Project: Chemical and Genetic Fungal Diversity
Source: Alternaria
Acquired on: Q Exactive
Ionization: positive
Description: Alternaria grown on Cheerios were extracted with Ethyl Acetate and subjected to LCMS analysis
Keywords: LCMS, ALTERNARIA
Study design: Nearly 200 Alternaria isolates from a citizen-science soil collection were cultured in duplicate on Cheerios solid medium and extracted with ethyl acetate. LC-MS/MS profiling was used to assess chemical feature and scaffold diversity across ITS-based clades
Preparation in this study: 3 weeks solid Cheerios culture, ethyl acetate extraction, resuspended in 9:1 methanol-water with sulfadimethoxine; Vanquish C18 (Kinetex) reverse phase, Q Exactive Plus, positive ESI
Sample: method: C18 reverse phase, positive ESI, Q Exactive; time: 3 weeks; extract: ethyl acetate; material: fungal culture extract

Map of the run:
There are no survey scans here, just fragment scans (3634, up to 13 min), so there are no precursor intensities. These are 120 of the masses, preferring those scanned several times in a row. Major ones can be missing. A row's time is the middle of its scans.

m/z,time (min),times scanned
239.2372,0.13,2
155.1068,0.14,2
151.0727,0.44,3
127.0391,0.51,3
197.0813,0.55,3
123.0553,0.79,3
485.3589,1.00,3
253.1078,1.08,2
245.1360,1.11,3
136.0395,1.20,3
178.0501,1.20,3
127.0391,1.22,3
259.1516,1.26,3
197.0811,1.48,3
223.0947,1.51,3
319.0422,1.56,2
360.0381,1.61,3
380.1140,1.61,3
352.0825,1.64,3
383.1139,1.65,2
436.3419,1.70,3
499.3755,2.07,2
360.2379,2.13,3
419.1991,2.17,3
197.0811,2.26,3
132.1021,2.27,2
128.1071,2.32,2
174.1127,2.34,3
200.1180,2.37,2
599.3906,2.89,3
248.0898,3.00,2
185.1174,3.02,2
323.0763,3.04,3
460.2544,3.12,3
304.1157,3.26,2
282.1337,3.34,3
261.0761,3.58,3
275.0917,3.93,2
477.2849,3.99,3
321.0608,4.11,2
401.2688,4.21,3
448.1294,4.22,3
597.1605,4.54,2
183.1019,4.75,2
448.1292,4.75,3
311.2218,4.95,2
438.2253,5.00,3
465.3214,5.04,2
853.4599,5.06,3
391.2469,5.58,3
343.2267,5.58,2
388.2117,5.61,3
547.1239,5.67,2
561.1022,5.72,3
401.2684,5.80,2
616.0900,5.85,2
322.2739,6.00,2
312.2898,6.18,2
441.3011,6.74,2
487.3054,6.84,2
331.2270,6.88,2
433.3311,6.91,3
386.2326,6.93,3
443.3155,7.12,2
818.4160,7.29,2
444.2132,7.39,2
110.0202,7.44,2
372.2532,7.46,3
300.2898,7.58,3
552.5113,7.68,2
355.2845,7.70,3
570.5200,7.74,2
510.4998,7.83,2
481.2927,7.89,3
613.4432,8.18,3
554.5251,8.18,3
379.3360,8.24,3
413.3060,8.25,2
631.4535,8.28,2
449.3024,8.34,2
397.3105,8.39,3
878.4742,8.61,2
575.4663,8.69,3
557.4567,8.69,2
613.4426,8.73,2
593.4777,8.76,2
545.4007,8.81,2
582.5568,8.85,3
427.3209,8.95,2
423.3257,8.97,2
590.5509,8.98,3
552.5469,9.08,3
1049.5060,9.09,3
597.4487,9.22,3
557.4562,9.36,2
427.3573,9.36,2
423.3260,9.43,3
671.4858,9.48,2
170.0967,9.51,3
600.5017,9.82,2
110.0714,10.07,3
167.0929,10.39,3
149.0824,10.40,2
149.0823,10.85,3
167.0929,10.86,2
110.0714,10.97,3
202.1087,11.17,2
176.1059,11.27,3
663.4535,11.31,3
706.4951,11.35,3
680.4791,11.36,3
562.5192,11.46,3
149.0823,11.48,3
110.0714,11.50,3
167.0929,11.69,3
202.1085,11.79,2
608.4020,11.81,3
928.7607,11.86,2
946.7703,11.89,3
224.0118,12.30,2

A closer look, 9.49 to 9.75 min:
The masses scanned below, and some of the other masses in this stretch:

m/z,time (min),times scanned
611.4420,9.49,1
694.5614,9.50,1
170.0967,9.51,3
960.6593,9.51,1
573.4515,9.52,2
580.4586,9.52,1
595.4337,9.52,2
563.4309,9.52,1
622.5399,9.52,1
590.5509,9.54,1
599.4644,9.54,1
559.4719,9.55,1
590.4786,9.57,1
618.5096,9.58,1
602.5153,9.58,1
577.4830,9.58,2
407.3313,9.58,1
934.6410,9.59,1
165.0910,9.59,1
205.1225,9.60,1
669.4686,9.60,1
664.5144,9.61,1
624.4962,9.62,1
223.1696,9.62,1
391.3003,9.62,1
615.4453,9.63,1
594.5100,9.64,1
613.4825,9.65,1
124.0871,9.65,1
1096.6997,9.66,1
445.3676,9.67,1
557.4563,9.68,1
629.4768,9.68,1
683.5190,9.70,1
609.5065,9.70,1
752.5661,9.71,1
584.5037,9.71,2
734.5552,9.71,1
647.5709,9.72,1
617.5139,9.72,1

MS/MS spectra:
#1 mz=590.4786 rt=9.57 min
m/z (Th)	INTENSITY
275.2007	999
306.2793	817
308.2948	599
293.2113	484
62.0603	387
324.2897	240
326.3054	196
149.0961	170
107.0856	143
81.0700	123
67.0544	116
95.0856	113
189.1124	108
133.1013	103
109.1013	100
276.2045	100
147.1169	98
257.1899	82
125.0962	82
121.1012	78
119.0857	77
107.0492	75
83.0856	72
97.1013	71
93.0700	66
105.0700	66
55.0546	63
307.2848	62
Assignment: Ion formula probably C36H64NO5+. This scan alone may not settle the call. (p = 0.90).
Peak assignments: 55.0546: C4H7+; 67.0544: C5H7+; 81.0700: C6H9+; 83.0856: C6H11+; 93.0700: C7H9+; 95.0856: C7H11+; 97.1013: C7H13+; 105.0700: C8H9+; 107.0492: C7H7O+; 107.0856: C8H11+; 109.1013: C8H13+; 119.0857: C9H11+; 125.0962: C8H13O+; 133.1013: C10H13+; 147.1169: C11H15+; 149.0961: C10H13O+; 189.1124: C9H17O4+; 257.1899: C18H25O+; 275.2007: C18H27O2+; 293.2113: C18H29O3+; 306.2793: C20H36NO+; 308.2948: C20H38NO+; 324.2897: C20H38NO2+; 326.3054: C20H40NO2+

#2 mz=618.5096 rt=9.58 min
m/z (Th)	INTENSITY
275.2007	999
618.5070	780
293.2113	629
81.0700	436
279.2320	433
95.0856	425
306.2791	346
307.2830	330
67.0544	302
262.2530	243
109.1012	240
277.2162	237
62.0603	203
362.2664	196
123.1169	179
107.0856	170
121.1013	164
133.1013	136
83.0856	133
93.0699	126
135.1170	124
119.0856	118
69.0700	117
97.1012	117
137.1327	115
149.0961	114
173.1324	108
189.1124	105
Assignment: Ion formula probably C38H68NO5+. This ion alone may not settle the call. (p = 0.69).
Peak assignments: 62.0603: C2H8NO+; 67.0544: C5H7+; 69.0700: C5H9+; 81.0700: C6H9+; 83.0856: C6H11+; 93.0699: C7H9+; 95.0856: C7H11+; 97.1012: C7H13+; 107.0856: C8H11+; 109.1012: C8H13+; 119.0856: C9H11+; 123.1169: C9H15+; 133.1013: C10H13+; 135.1170: C10H15+; 137.1327: C10H17+; 149.0961: C10H13O+; 173.1324: C13H17+; 189.1124: C9H17O4+; 262.2530: C18H32N+; 275.2007: C18H27O2+; 277.2162: C18H29O2+; 279.2320: C18H31O2+; 293.2113: C18H29O3+; 306.2791: C20H36NO+; 618.5070: C38H68NO5+ (precursor)

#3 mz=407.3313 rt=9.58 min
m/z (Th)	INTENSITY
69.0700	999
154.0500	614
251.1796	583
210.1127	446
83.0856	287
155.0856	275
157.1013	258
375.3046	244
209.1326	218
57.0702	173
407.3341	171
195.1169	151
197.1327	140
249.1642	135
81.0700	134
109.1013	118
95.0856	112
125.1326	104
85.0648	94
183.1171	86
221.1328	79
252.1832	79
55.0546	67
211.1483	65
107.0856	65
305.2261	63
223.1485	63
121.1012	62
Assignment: Ion formula probably C29H43O+. (p = 0.59).
Chance of each structure for C29H46O3 [M+H-2H2O]+: COC1C=C2C(=CCC3(C)C2CCC3C(C)C=CC(C)C(C)C)C2(C)CCC(O)CC12O 17%; something else 83%
Peak assignments: 55.0546: C4H7+; 57.0702: C4H9+; 69.0700: C5H9+; 81.0700: C6H9+; 83.0856: C6H11+; 85.0648: C5H9O+; 95.0856: C7H11+; 107.0856: C8H11+; 109.1013: C8H13+; 125.1326: C9H17+; 155.0856: C12H11+; 157.1013: C12H13+; 183.1171: C14H15+; 195.1169: C15H15+; 197.1327: C15H17+; 209.1326: C16H17+ (C13H26O lost); 211.1483: C16H19+ (C13H24O lost); 221.1328: C17H17+ (C12H26O lost); 223.1485: C17H19+ (C12H24O lost); 249.1642: C19H21+ (C10H22O lost); 251.1796: C19H23+ (C10H20O lost); 305.2261: C23H29+ (C6H14O lost); 375.3046: C28H39+ (CH4O lost); 407.3341: C29H43O+ (precursor)

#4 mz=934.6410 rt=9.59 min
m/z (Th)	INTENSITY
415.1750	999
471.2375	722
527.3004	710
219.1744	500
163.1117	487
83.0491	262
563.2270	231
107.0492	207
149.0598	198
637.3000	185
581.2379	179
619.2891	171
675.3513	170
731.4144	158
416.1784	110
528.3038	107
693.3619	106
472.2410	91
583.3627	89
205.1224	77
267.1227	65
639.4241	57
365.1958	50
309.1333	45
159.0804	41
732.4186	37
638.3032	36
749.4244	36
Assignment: Likely CC(C)(C)c1cc(CCC(=O)OCC(CO)(COC(=O)CCc2cc(C(C)(C)C)c(O)c(C(C)(C)C)c2)COC(=O)CCc2cc(C(C)(C)C)c(O)c(C(C)(C)C)c2)cc(C(C)(C)C)c1O (C56H84O10, [M+NH4]+). (p = 0.75).
Chance of each structure for C56H84O10 [M+NH4]+: CC(C)(C)c1cc(CCC(=O)OCC(CO)(COC(=O)CCc2cc(C(C)(C)C)c(O)c(C(C)(C)C)c2)COC(=O)CCc2cc(C(C)(C)C)c(O)c(C(C)(C)C)c2)cc(C(C)(C)C)c1O 75%; something else 25%
Peak assignments: 83.0491: C5H7O+; 107.0492: C7H7O+ hydroxybenzyl; 149.0598: C9H9O2+; 159.0804: C11H11O+; 163.1117: C11H15O+; 205.1224: C13H17O2+; 219.1744: C15H23O+ (*Cc1cc(C(C)(C)C)c(O)c(C(C)(C)C)c1); 267.1227: C14H19O5+; 309.1333: C16H21O6+; 365.1958: C20H29O6+; 415.1750: C23H27O7+; 471.2375: C27H35O7+; 527.3004: C31H43O7+; 581.2379: C32H37O10+; 583.3627: C35H51O7+; 637.3000: C36H45O10+; 639.4241: C39H59O7+; 693.3619: C40H53O10+

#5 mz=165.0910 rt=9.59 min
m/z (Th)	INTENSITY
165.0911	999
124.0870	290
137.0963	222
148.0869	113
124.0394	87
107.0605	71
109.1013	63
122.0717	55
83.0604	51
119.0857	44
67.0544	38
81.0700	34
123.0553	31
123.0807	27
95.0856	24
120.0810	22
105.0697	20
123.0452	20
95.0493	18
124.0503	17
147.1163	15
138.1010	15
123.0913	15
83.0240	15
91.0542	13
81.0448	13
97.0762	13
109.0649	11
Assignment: Composition C10H13O2+; not identified further. This scan alone may not settle the call.

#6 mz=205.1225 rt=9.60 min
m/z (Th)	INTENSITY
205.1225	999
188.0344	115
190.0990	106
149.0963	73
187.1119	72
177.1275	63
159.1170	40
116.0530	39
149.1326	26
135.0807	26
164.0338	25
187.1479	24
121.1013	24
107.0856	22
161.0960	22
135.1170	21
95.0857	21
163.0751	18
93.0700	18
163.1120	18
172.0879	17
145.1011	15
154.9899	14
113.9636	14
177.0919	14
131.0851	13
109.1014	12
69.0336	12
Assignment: Composition C13H17O2+; not identified further. (p = 0.97).
Chance of each structure for C13H16O2 [M+H]+: 2,5,7,8-tetramethyl-2H-chromen-6-ol, Cc1c(C)c2c(c(C)c1O)C=CC(C)O2 26%; something else 74%
Peak assignments: 69.0336: C4H5O+ (C9H12O lost); 93.0700: C7H9+ (C6H8O2 lost); 95.0857: C7H11+ (C6H6O2 lost); 107.0856: C8H11+ (C5H6O2 lost); 109.1014: C8H13+ (C5H4O2 lost); 131.0851: C10H11+ (C3H6O2 lost); 135.0807: C9H11O+ (C4H6O lost); 135.1170: C10H15+ (C3H2O2 lost); 145.1011: C11H13+ (C2H4O2 lost); 149.0963: C10H13O+ (C3H4O lost); 149.1326: C11H17+ (C2O2 lost); 159.1170: C12H15+ (CH2O2 lost); 161.0960: C11H13O+ (C2H4O lost); 163.0751: C10H11O2+ (C3H6 lost); 163.1120: C11H15O+ (C2H2O lost); 172.0879: C12H12O+•; 177.0919: C11H13O2+ (C2H4 lost); 177.1275: C12H17O+ (CO lost); 187.1119: C13H15O+ (H2O lost); 190.0990: C12H14O2+•; 205.1225: C13H17O2+ (precursor)

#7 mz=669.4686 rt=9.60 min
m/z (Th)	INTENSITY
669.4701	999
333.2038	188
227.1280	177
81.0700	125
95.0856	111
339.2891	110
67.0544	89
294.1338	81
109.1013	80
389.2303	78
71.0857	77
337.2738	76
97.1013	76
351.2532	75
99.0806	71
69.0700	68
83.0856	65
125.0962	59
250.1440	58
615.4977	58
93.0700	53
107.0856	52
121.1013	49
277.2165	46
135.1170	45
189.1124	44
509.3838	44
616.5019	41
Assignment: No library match. Formula: undetermined. Small ions: 135.1170 C10H15+, 125.0962 C8H13O+, 109.1013 C8H13+, 107.0856 C8H11+, 99.0806 C6H11O+, 97.1013 C7H13+, 95.0856 C7H11+, 93.0700 C7H9+, 83.0856 C6H11+, 81.0700 C6H9+, 71.0857 C5H11+, 69.0700 C5H9+, 67.0544 C5H7+.

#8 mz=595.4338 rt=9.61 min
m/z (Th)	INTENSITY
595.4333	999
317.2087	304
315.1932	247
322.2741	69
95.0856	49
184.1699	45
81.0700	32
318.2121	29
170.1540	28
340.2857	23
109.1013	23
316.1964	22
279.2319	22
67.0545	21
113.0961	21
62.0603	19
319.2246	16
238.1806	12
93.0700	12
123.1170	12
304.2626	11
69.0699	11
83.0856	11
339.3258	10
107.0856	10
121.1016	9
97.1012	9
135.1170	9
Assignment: Ion formula probably C36H60NaO5+. (p = 0.59).
Chance of each structure for C36H60O5 [M+Na]+: CCCCCC=CCC=CCCCCCCCC(=O)OOC(=O)C(=O)CCCCCCC=CCC=CCCCCC 10%; something else 90%
Peak assignments: 67.0545: C5H7+; 81.0700: C6H9+; 95.0856: C7H11+; 109.1013: C8H13+; 113.0961: C7H13O+; 279.2319: C18H31O2+; 315.1932: C18H28NaO3+; 317.2087: C18H30NaO3+; 319.2246: C18H32NaO3+; 595.4333: C36H60NaO5+ (precursor)

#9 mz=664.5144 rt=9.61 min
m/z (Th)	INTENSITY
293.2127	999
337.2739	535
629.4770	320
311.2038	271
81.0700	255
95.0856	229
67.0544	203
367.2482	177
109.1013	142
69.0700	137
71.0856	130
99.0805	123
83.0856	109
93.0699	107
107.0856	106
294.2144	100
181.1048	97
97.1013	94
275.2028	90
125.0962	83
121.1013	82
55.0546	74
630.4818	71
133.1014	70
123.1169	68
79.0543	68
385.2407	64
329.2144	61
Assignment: Ion C39H70NO7+, likely [M+NH4]+ of C39H66O7; structure open. This scan alone may not settle the call. (p = 0.75).
Peak assignments: 55.0546: C4H7+; 67.0544: C5H7+; 69.0700: C5H9+; 71.0856: C5H11+; 79.0543: C6H7+; 81.0700: C6H9+; 83.0856: C6H11+; 93.0699: C7H9+; 95.0856: C7H11+; 97.1013: C7H13+; 99.0805: C6H11O+; 107.0856: C8H11+; 109.1013: C8H13+; 123.1169: C9H15+; 125.0962: C8H13O+; 133.1014: C10H13+; 337.2739: C21H37O3+; 367.2482: C21H35O5+; 629.4770: C39H65O6+ (H2O + NH3 lost)

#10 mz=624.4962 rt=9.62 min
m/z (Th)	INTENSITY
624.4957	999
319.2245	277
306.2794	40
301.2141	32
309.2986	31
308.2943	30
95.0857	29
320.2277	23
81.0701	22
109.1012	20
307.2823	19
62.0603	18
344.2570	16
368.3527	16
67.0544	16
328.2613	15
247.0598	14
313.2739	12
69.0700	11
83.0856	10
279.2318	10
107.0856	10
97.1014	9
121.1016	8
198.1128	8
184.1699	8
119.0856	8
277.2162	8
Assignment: Ion formula probably C38H67NNaO4+. This ion alone may not settle the call. (p = 0.82).
Peak assignments: 62.0603: C2H8NO+; 67.0544: C5H7+; 69.0700: C5H9+; 81.0701: C6H9+; 95.0857: C7H11+; 109.1012: C8H13+; 301.2141: C18H30NaO2+; 306.2794: C20H36NO+; 308.2943: C20H38NO+; 313.2739: C19H37O3+; 319.2245: C18H32NaO3+; 328.2613: C20H35NNaO+; 344.2570: C20H35NNaO2+; 368.3527: C23H46NO2+; 624.4957: C38H67NNaO4+ (precursor)

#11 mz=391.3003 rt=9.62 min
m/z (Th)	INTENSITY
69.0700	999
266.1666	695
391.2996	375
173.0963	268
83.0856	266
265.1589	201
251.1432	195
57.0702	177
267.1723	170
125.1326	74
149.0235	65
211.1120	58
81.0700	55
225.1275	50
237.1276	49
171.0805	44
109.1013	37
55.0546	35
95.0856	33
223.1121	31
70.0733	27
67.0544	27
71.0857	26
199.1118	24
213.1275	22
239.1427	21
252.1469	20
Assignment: Ion formula probably C28H39O+. This ion alone may not settle the call. (p = 0.51).
Peak assignments: 57.0702: C4H9+; 69.0700: C5H9+; 81.0700: C6H9+; 83.0856: C6H11+; 125.1326: C9H17+; 171.0805: C12H11O+; 173.0963: C12H13O+; 211.1120: C15H15O+ (C13H24 lost); 225.1275: C16H17O+ (C12H22 lost); 237.1276: C17H17O+ (C11H22 lost); 251.1432: C18H19O+ (C10H20 lost); 265.1589: C19H21O+ (C9H18 lost); 266.1666: C19H22O+•; 391.2996: C28H39O+ (precursor)

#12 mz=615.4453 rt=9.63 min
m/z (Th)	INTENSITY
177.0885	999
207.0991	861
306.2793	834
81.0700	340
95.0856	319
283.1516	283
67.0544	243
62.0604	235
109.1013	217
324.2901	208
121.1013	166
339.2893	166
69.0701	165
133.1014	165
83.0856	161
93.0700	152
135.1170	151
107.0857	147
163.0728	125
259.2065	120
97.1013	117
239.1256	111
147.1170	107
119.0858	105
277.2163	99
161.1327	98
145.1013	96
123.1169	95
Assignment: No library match. Formula: undetermined. Small ions: 161.1327 C12H17+, 147.1170 C11H15+, 145.1013 C11H13+, 135.1170 C10H15+, 133.1014 C10H13+, 123.1169 C9H15+, 119.0858 C9H11+, 109.1013 C8H13+, 107.0857 C8H11+, 97.1013 C7H13+, 95.0856 C7H11+, 93.0700 C7H9+, 83.0856 C6H11+, 81.0700 C6H9+, 69.0701 C5H9+, 67.0544 C5H7+, 62.0604 C2H8NO+.

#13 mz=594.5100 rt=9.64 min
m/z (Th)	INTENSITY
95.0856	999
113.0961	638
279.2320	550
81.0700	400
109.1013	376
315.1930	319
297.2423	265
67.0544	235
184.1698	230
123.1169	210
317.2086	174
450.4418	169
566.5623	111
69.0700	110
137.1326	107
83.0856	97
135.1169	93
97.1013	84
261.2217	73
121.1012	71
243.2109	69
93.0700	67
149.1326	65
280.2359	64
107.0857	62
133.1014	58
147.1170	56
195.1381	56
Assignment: Ion formula probably C36H68NO5+. (p = 0.52).
Peak assignments: 67.0544: C5H7+; 69.0700: C5H9+; 81.0700: C6H9+; 83.0856: C6H11+; 93.0700: C7H9+; 95.0856: C7H11+; 97.1013: C7H13+; 107.0857: C8H11+; 109.1013: C8H13+; 113.0961: C7H13O+; 123.1169: C9H15+; 133.1014: C10H13+; 135.1169: C10H15+; 137.1326: C10H17+; 147.1170: C11H15+; 149.1326: C11H17+; 184.1698: C11H22NO+; 195.1381: C12H19O2+; 243.2109: C18H27+; 261.2217: C18H29O+; 279.2320: C18H31O2+; 297.2423: C18H33O3+

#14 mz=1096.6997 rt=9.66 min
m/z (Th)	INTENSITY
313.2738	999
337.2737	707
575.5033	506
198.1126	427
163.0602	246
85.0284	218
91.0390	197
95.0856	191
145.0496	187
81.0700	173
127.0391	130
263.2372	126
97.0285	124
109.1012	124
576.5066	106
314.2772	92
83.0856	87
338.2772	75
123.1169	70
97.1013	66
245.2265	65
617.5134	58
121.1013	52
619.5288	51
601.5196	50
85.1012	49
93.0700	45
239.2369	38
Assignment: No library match. Formula: undetermined. Small ions: 163.0602 C6H11O5+, 145.0496 C6H9O4+, 127.0391 C6H7O3+, 123.1169 C9H15+, 109.1012 C8H13+, 97.1013 C7H13+, 97.0285 C5H5O2+, 95.0856 C7H11+, 91.0390 C3H7O3+, 85.0284 C4H5O2+, 83.0856 C6H11+, 81.0700 C6H9+.

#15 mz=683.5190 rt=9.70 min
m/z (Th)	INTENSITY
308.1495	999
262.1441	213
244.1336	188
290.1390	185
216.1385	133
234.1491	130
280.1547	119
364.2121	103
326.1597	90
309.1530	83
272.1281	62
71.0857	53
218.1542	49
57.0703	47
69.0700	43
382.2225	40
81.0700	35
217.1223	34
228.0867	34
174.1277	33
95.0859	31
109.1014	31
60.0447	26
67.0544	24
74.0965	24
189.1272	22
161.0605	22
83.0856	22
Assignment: Ion formula probably C38H71N2O8+. (p = 0.58).
Peak assignments: 57.0703: C4H9+; 69.0700: C5H9+; 71.0857: C5H11+; 216.1385: C14H18NO+; 218.1542: C14H20NO+; 234.1491: C14H20NO2+; 244.1336: C15H18NO2+; 262.1441: C15H20NO3+; 272.1281: C16H18NO3+; 280.1547: C15H22NO4+; 290.1390: C16H20NO4+; 308.1495: C16H22NO5+; 326.1597: C16H24NO6+; 364.2121: C20H30NO5+; 382.2225: C20H32NO6+

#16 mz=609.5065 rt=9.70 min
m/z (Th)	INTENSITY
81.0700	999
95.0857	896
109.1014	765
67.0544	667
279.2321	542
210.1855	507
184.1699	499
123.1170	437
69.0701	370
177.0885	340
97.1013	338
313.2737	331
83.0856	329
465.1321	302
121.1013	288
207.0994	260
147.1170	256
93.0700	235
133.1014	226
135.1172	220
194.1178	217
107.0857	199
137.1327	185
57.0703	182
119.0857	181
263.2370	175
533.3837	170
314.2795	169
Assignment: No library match. Formula: undetermined. Small ions: 147.1170 C11H15+, 137.1327 C10H17+, 135.1172 C10H15+, 133.1014 C10H13+, 123.1170 C9H15+, 119.0857 C9H11+, 109.1014 C8H13+, 107.0857 C8H11+, 97.1013 C7H13+, 95.0857 C7H11+, 93.0700 C7H9+, 83.0856 C6H11+, 81.0700 C6H9+, 69.0701 C5H9+, 67.0544 C5H7+, 57.0703 C4H9+.

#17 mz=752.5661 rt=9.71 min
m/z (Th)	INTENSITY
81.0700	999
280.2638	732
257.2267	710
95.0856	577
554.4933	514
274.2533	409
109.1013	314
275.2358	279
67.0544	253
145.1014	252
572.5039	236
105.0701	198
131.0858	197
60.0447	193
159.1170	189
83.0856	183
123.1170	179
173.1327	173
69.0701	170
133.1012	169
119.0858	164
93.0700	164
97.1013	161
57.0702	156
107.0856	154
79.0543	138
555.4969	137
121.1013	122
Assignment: Likely the lipid HexCer 37:4;O3 (C43H77NO9, [M+H]+). (p = 0.73).
Peak assignments: 57.0702: C4H9+; 60.0447: C2H6NO+; 67.0544: C5H7+; 69.0701: C5H9+; 79.0543: C6H7+; 81.0700: C6H9+; 83.0856: C6H11+; 93.0700: C7H9+; 95.0856: C7H11+; 97.1013: C7H13+; 105.0701: C8H9+; 107.0856: C8H11+; 109.1013: C8H13+; 119.0858: C9H11+; 123.1170: C9H15+; 131.0858: C10H11+; 133.1012: C10H13+; 145.1014: C11H13+; 159.1170: C12H15+; 173.1327: C13H17+; 257.2267: C19H29+; 274.2533: C19H32N+; 280.2638: C18H34NO+; 554.4933: C37H64NO2+ (C6H14O7 lost); 572.5039: C37H66NO3+ (C6H12O6 lost)

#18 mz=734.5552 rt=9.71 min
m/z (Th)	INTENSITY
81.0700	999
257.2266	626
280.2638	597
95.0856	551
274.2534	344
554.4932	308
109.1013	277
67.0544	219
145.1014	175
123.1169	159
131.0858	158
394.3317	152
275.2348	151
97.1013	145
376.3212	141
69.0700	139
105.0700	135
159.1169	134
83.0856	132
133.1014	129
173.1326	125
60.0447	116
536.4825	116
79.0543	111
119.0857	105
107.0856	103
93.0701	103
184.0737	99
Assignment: Appears at about the same time as scan 17, and the two masses fit one molecule, C43H77NO9, as [M+H]+ there and [M+H-H2O]+ here. Likely the lipid HexCer 37:4;O3 (C43H77NO9, [M+H-H2O]+). (p = 0.83).
Peak assignments: 60.0447: C2H6NO+; 67.0544: C5H7+; 69.0700: C5H9+; 79.0543: C6H7+; 81.0700: C6H9+; 83.0856: C6H11+; 93.0701: C7H9+; 95.0856: C7H11+; 97.1013: C7H13+; 105.0700: C8H9+; 107.0856: C8H11+; 109.1013: C8H13+; 119.0857: C9H11+; 123.1169: C9H15+; 131.0858: C10H11+; 133.1014: C10H13+; 145.1014: C11H13+; 159.1169: C12H15+; 173.1326: C13H17+; 257.2266: C19H29+; 274.2534: C19H32N+; 280.2638: C18H34NO+; 376.3212: C24H42NO2+; 394.3317: C24H44NO3+; 536.4825: C37H62NO+ (C6H14O7 lost); 554.4932: C37H64NO2+ (C6H12O6 lost)

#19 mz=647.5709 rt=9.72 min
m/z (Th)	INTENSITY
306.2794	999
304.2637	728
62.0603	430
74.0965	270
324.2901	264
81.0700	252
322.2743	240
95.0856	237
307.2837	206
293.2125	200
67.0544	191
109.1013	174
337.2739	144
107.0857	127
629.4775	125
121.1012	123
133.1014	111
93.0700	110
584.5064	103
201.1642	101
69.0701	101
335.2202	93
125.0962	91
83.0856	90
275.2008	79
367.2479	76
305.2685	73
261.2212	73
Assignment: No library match. Ranked ion formulas (unconfirmed): C40H75N2O4+ 0.16. Small ions: 133.1014 C10H13+, 125.0962 C8H13O+, 109.1013 C8H13+, 107.0857 C8H11+, 95.0856 C7H11+, 93.0700 C7H9+, 83.0856 C6H11+, 81.0700 C6H9+, 74.0965 C4H12N+, 69.0701 C5H9+, 67.0544 C5H7+, 62.0603 C2H8NO+.

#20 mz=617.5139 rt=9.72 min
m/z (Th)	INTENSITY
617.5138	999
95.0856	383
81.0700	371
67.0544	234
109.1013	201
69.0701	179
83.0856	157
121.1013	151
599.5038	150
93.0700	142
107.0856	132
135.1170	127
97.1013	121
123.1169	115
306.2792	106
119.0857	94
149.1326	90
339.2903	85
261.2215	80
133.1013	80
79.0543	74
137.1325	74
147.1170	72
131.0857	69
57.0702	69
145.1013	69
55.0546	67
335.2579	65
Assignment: Ion formula probably C39H69O5+. (p = 0.70).
Peak assignments: 55.0546: C4H7+; 57.0702: C4H9+; 67.0544: C5H7+; 69.0701: C5H9+; 79.0543: C6H7+; 81.0700: C6H9+; 83.0856: C6H11+; 93.0700: C7H9+; 95.0856: C7H11+; 97.1013: C7H13+; 107.0856: C8H11+; 109.1013: C8H13+; 119.0857: C9H11+; 123.1169: C9H15+; 131.0857: C10H11+; 133.1013: C10H13+; 135.1170: C10H15+; 137.1325: C10H17+; 145.1013: C11H13+; 147.1170: C11H15+; 149.1326: C11H17+; 261.2215: C18H29O+; 335.2579: C21H35O3+; 339.2903: C21H39O3+; 599.5038: C39H67O4+ (H2O lost); 617.5138: C39H69O5+ (precursor)

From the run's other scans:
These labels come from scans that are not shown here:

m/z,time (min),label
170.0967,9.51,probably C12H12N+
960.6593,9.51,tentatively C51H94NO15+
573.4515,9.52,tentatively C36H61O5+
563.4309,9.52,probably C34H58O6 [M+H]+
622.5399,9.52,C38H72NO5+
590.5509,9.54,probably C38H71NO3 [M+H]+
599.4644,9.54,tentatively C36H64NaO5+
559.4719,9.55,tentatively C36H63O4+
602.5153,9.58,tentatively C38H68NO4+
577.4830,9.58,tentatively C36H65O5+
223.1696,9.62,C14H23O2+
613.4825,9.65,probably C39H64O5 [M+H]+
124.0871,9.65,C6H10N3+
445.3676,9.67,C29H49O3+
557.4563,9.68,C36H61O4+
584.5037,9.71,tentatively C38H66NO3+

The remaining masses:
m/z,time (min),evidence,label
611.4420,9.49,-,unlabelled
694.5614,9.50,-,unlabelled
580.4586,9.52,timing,probably [M+NH4]+ of the molecule that gives 563.4309 (C34H58O6)
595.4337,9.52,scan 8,tentatively C36H60NaO5+
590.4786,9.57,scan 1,tentatively C36H64NO5+
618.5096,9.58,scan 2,tentatively C38H68NO5+
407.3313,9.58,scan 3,tentatively C29H43O+
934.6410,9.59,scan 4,"likely CC(C)(C)c1cc(CCC(=O)OCC(CO)(COC(=O)CCc2cc(C(C)(C)C)c(O)c(C(C)(C)C)c2)COC(=O)CCc2cc(C(C)(C)C)c(O)c(C(C)(C)C)c2)cc(C(C)(C)C)c1O, C56H84O10 [M+NH4]+, usually a lab contaminant"
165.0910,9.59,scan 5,probably C10H13O2+
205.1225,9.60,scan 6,C13H17O2+
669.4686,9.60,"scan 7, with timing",probably [M+Na]+ of the molecule that gives 664.5144 (C39H66O7)
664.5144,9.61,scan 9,probably C39H66O7 [M+NH4]+
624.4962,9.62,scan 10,tentatively C38H67NNaO4+
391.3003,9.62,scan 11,tentatively C28H39O+
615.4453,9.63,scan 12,unlabelled
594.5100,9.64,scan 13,tentatively C36H68NO5+
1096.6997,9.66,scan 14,unlabelled
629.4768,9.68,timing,probably [M+H-H2O]+ of the molecule that gives 664.5144 (C39H66O7)
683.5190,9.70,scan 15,tentatively C38H71N2O8+
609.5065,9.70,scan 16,unlabelled
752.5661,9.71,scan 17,"likely HexCer 37:4;O3, C43H77NO9 [M+H]+"
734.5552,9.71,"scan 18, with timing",probably [M+H-H2O]+ of the molecule that gives 752.5661 (likely HexCer 37:4;O3)
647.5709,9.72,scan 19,unlabelled
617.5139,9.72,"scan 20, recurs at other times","tentatively C39H69O5+ (perhaps background, or a peak's tail)"

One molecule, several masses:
- At 9.52 min, 2 masses probably come from one molecule, C34H58O6: 563.4309 [M+H]+ and 580.4586 [M+NH4]+.
- At 9.61 min, 3 masses probably come from one molecule, C39H66O7: 664.5144 [M+NH4]+, 669.4686 [M+Na]+ and 629.4768 [M+H-H2O]+.
- At 9.71 min, 2 masses probably come from one molecule, likely HexCer 37:4;O3 (C43H77NO9): 752.5661 [M+H]+ and 734.5552 [M+H-H2O]+.